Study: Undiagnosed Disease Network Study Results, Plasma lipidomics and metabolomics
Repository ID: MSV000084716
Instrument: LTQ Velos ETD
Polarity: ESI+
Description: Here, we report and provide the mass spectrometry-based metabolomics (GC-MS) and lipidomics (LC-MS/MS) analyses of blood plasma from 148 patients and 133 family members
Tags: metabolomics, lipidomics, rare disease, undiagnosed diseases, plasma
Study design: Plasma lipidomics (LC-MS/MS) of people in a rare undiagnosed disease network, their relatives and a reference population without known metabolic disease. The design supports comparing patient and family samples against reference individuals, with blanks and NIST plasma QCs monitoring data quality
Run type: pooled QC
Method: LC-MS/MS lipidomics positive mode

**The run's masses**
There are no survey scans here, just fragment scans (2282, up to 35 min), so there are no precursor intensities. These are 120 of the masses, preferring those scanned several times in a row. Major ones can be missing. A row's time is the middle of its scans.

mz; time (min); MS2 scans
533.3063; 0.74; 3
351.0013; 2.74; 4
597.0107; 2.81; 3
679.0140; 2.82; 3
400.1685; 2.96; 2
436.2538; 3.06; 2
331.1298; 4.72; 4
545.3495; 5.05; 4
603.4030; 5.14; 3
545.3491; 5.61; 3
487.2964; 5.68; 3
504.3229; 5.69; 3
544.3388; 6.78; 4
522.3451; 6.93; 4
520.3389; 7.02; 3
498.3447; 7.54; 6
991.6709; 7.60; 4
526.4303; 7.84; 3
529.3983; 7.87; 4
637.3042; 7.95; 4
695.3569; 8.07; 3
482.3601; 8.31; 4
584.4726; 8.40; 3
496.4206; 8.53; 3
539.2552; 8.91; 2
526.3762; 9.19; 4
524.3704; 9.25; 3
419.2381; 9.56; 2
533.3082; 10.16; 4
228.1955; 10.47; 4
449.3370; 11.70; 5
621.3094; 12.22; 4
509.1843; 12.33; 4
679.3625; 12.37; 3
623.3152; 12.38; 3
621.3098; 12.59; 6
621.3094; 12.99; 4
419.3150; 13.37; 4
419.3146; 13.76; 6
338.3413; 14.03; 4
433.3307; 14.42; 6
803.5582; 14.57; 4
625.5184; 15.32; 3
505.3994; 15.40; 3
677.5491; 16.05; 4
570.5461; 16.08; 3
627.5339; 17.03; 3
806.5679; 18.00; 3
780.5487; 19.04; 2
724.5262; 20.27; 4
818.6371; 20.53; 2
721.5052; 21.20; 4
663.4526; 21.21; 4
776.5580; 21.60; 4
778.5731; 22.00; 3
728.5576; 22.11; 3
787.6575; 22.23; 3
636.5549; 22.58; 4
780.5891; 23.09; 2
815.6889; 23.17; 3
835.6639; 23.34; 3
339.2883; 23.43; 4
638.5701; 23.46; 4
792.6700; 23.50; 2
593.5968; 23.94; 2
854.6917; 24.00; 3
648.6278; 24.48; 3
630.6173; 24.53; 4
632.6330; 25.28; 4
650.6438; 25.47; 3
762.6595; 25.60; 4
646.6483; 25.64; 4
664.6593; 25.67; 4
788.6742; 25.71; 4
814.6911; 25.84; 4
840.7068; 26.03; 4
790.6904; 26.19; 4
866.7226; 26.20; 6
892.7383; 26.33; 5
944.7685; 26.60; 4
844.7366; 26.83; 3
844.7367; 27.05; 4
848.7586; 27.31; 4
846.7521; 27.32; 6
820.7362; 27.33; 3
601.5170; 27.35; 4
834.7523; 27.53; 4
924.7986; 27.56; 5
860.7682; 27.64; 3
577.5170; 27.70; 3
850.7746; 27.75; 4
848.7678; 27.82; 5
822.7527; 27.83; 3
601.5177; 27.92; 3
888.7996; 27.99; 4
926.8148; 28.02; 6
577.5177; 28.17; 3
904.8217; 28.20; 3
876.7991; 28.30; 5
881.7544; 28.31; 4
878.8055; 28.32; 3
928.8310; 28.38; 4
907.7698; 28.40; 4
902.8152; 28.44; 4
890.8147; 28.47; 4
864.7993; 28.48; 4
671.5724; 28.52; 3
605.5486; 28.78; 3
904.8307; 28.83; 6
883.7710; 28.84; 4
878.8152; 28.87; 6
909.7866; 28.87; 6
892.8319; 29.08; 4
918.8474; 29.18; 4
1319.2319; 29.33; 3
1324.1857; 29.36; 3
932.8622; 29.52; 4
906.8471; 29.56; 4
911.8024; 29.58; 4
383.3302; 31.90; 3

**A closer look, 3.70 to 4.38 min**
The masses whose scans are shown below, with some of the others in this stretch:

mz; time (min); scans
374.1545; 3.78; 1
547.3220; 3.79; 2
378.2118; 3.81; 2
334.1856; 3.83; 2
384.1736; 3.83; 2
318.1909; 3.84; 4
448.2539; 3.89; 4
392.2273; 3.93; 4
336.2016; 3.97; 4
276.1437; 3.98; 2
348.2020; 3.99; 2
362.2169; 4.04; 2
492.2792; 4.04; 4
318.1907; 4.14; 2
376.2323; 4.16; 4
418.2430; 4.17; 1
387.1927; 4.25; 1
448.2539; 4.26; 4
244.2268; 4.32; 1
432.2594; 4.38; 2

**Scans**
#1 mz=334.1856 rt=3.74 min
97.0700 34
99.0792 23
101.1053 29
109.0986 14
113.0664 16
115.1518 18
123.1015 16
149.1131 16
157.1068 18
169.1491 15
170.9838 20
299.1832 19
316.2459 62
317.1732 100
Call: The ion is C15H28NO7+. This scan alone may not settle the call. Much of the strong signal is not assigned to this ion.

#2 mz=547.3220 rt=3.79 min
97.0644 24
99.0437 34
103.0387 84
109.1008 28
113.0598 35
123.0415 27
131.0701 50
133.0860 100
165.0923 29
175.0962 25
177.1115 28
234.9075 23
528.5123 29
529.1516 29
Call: Small ions: 133.0860 C6H13O3+, 131.0701 C6H11O3+, 113.0598 C6H9O2+, 109.1008 C8H13+, 103.0387 C4H7O3+, 99.0437 C5H7O2+. Formula: undetermined. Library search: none.

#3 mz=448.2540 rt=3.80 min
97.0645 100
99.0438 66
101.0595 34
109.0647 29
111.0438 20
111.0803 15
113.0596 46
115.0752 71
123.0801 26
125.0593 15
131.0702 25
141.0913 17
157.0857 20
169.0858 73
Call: Tentative composition C21H38NO9+.
Assigned peaks:
  97.0645 C6H9O+
  99.0438 C5H7O2+
  101.0595 C5H9O2+
  109.0647 C7H9O+
  111.0438 C6H7O2+
  111.0803 C7H11O+
  113.0596 C6H9O2+
  115.0752 C6H11O2+
  123.0801 C8H11O+
  125.0593 C7H9O2+
  131.0702 C6H11O3+
  141.0913 C8H13O2+
  157.0857 C8H13O3+
  169.0858 C9H13O3+

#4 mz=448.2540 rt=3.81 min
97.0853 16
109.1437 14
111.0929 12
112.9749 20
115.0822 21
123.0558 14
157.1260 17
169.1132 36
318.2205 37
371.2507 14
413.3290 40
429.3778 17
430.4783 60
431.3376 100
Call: Small ions: 123.0558 C6H7N2O+. Formula: undetermined. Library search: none.

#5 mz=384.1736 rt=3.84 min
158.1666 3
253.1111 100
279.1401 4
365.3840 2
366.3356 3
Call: Tentative composition C21H26N3O2S+. This scan alone may not settle the call.

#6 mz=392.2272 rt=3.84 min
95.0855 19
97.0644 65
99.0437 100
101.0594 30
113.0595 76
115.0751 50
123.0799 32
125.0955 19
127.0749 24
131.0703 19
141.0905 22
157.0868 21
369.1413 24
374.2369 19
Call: Tentative composition C18H34NO8+.
Assigned peaks:
  95.0855 C7H11+
  97.0644 C6H9O+
  99.0437 C5H7O2+
  101.0594 C5H9O2+
  113.0595 C6H9O2+
  115.0751 C6H11O2+
  123.0799 C8H11O+
  125.0955 C8H13O+
  127.0749 C7H11O2+
  131.0703 C6H11O3+
  141.0905 C8H13O2+
  157.0868 C8H13O3+

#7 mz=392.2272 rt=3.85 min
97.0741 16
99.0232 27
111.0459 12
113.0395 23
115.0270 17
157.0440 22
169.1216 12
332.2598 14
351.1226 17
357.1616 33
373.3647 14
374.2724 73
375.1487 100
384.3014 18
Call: Tentative composition C18H34NO8+. This scan alone may not settle the call.

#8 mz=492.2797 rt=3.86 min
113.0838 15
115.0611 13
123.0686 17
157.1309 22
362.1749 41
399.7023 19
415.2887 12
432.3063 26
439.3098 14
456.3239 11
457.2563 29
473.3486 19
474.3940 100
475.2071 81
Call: Tentative composition C23H42NO10+. This scan alone may not settle the call.

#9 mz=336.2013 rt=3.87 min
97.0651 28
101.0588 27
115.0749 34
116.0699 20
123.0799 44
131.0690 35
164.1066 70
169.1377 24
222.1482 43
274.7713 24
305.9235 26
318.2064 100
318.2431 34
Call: Tentative composition C15H30NO7+. This ion alone may not settle the call.
Assigned peaks:
  97.0651 C6H9O+
  101.0588 C5H9O2+
  115.0749 C6H11O2+
  116.0699 C5H10NO2+
  123.0799 C8H11O+
  164.1066 C10H14NO+
  222.1482 C13H20NO2+

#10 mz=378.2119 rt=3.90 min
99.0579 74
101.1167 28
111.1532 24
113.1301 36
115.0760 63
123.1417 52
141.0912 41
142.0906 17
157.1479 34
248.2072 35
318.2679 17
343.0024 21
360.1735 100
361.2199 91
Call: Tentative composition C17H32NO8+. This scan alone may not settle the call. Much of the strong signal is not assigned to this ion.

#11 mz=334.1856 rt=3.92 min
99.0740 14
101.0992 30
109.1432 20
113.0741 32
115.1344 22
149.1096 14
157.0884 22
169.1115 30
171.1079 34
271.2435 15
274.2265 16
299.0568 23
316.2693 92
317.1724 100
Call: The ion is C15H28NO7+. This scan alone may not settle the call. Much of the strong signal is not assigned to this ion.

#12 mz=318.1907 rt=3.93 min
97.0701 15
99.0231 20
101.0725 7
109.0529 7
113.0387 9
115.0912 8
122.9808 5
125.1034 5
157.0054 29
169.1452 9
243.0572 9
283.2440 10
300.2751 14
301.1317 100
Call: The ion is C15H28NO6+. This scan alone may not settle the call. Much of the strong signal is not assigned to this ion.

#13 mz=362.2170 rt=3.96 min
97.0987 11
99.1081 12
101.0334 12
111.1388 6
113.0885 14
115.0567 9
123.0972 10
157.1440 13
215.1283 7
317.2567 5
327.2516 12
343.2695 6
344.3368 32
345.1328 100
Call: The ion is C17H32NO7+. This scan alone may not settle the call. Much of the strong signal is not assigned to this ion.

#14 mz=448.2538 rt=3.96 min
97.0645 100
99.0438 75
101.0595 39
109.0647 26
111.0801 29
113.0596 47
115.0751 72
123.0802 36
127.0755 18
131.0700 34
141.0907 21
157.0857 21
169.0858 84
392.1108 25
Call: Tentative composition C21H38NO9+.
Assigned peaks:
  97.0645 C6H9O+
  99.0438 C5H7O2+
  101.0595 C5H9O2+
  109.0647 C7H9O+
  111.0801 C7H11O+
  113.0596 C6H9O2+
  115.0751 C6H11O2+
  123.0802 C8H11O+
  127.0755 C7H11O2+
  131.0700 C6H11O3+
  141.0907 C8H13O2+
  157.0857 C8H13O3+
  169.0858 C9H13O3+

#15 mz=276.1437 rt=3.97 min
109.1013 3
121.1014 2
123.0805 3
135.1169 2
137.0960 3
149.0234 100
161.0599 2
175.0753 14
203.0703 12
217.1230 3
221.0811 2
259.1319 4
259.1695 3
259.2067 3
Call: Tentative composition C12H22NO6+. The call may need more than this one scan.
Assigned peaks:
  149.0234 C8H5O3+
  175.0753 C11H11O2+

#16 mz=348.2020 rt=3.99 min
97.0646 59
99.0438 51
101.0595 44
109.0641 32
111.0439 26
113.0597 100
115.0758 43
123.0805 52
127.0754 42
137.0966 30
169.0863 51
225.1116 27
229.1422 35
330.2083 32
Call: Likely formula C16H26O7 ([M+NH4]+, ion C16H30NO7+).
Assigned peaks:
  97.0646 C6H9O+
  99.0438 C5H7O2+
  101.0595 C5H9O2+
  109.0641 C7H9O+
  111.0439 C6H7O2+
  113.0597 C6H9O2+
  115.0758 C6H11O2+
  123.0805 C8H11O+
  127.0754 C7H11O2+
  137.0966 C9H13O+
  169.0863 C9H13O3+ (C7H17NO4 lost)

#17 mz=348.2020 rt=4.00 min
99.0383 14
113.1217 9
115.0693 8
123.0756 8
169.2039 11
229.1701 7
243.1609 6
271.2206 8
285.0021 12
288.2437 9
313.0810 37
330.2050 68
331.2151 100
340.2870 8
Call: Tentative composition C16H30NO7+. This scan alone may not settle the call. Much of the strong signal is not assigned to this ion.

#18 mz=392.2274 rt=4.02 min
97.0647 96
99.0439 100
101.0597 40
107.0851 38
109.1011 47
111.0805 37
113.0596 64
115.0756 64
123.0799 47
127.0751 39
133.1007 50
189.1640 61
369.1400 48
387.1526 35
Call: Tentative composition C18H34NO8+.
Assigned peaks:
  97.0647 C6H9O+
  99.0439 C5H7O2+
  101.0597 C5H9O2+
  107.0851 C8H11+
  109.1011 C8H13+
  111.0805 C7H11O+
  113.0596 C6H9O2+
  115.0756 C6H11O2+
  123.0799 C8H11O+
  127.0751 C7H11O2+
  133.1007 C10H13+
  189.1640 C14H21+

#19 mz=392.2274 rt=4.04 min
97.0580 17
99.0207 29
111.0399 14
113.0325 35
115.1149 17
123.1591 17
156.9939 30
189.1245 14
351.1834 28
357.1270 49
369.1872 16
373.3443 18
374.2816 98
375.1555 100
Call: Tentative composition C18H34NO8+. This scan alone may not settle the call.

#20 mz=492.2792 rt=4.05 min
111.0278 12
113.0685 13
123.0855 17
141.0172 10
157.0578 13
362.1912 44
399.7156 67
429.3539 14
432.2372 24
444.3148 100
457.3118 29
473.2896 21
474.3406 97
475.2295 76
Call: The ion is C23H42NO10+. This scan alone may not settle the call.

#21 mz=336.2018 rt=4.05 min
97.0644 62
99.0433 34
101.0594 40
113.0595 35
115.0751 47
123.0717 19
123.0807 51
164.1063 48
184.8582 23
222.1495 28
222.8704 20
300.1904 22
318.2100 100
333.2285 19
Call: Tentative composition C15H30NO7+. This ion alone may not settle the call.
Assigned peaks:
  97.0644 C6H9O+
  99.0433 C5H7O2+
  101.0594 C5H9O2+
  113.0595 C6H9O2+
  115.0751 C6H11O2+
  123.0807 C8H11O+
  164.1063 C10H14NO+
  222.1495 C13H20NO2+

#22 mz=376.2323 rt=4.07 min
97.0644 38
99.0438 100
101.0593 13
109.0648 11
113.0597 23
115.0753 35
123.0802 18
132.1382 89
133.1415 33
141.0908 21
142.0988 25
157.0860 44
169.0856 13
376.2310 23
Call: Ranked ion formulas (unconfirmed): C18H34NO7+ 0.83. Assuming C18H34NO7+: fragment formulas: 169.0856 C9H13O3+, 157.0860 C8H13O3+, 141.0908 C8H13O2+, 123.0802 C8H11O+, 115.0753 C6H11O2+, 113.0597 C6H9O2+, 109.0648 C7H9O+, 101.0593 C5H9O2+, 99.0438 C5H7O2+, 97.0644 C6H9O+. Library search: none.

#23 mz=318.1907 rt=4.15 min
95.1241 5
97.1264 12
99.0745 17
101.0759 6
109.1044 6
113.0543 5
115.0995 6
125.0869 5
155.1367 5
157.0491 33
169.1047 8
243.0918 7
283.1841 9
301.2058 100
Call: The ion is C15H28NO6+. This scan alone may not settle the call. Much of the strong signal is not assigned to this ion.

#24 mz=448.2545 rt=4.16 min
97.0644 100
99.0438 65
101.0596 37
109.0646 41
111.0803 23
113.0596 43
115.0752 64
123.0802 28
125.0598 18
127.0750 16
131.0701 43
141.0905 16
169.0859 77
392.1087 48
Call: Tentative composition C21H38NO9+.
Assigned peaks:
  97.0644 C6H9O+
  99.0438 C5H7O2+
  101.0596 C5H9O2+
  109.0646 C7H9O+
  111.0803 C7H11O+
  113.0596 C6H9O2+
  115.0752 C6H11O2+
  123.0802 C8H11O+
  125.0598 C7H9O2+
  127.0750 C7H11O2+
  131.0701 C6H11O3+
  141.0905 C8H13O2+
  169.0859 C9H13O3+

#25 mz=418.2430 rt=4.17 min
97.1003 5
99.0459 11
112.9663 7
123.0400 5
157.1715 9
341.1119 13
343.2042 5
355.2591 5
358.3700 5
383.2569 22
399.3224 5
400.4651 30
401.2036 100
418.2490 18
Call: Tentative composition C20H36NO8+. This scan alone may not settle the call.

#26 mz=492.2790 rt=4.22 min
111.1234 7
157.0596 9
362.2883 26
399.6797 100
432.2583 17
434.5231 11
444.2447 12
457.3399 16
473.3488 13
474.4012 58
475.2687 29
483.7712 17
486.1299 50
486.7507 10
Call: The ion is C23H42NO10+. This scan alone may not settle the call. Much of the strong signal is not assigned to this ion.

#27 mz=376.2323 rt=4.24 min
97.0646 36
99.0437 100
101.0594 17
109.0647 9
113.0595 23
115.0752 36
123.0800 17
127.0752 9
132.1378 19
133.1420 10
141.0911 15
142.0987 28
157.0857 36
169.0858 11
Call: Ranked ion formulas (unconfirmed): C18H34NO7+ 0.83. Assuming C18H34NO7+: peaks explained: 169.0858 C9H13O3+, 157.0857 C8H13O3+, 141.0911 C8H13O2+, 127.0752 C7H11O2+, 123.0800 C8H11O+, 115.0752 C6H11O2+, 113.0595 C6H9O2+, 109.0647 C7H9O+, 101.0594 C5H9O2+, 99.0437 C5H7O2+, 97.0646 C6H9O+. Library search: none.

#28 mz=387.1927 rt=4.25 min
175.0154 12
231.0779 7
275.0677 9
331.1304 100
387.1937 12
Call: Neutral losses: C4H8 to 331.1304. Ranked ion formulas (unconfirmed): C19H32O6P+ 0.50. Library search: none.

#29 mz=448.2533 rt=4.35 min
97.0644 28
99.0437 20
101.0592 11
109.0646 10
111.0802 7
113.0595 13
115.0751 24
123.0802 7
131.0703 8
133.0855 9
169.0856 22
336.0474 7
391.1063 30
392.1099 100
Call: Small ions: 133.0855 C6H13O3+, 131.0703 C6H11O3+, 123.0802 C8H11O+, 115.0751 C6H11O2+, 113.0595 C6H9O2+, 111.0802 C7H11O+, 109.0646 C7H9O+. Formula: undetermined. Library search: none.

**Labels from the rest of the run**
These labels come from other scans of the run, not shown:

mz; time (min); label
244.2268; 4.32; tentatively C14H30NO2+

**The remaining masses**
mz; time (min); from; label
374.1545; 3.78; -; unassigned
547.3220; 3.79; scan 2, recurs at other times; unassigned (perhaps background, or a peak's tail)
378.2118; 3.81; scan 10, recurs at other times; tentatively C17H32NO8+ (the spectrum may be mixed) (perhaps background, or a peak's tail)
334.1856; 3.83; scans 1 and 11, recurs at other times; probably C15H28NO7+ (the spectrum may be mixed) (perhaps background, or a peak's tail)
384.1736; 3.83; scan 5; tentatively C21H26N3O2S+
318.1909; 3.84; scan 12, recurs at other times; probably C15H28NO6+ (the spectrum may be mixed) (perhaps background, or a peak's tail)
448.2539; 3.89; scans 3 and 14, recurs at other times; tentatively C21H38NO9+ (perhaps background, or a peak's tail)
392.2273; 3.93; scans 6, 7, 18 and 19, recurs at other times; tentatively C18H34NO8+ (perhaps background, or a peak's tail)
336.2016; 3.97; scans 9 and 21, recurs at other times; tentatively C15H30NO7+ (perhaps background, or a peak's tail)
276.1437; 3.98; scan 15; tentatively C12H22NO6+
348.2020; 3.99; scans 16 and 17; probably C16H26O7 [M+NH4]+
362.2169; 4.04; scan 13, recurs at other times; probably C17H32NO7+ (the spectrum may be mixed) (perhaps background, or a peak's tail)
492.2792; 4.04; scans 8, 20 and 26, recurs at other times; tentatively C23H42NO10+ (perhaps background, or a peak's tail)
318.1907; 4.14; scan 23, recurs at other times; probably C15H28NO6+ (the spectrum may be mixed) (perhaps background, or a peak's tail)
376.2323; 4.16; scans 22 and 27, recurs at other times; unassigned (perhaps background, or a peak's tail)
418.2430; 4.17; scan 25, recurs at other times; tentatively C20H36NO8+ (perhaps background, or a peak's tail)
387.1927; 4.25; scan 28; unassigned
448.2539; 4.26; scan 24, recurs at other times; tentatively C21H38NO9+ (perhaps background, or a peak's tail)
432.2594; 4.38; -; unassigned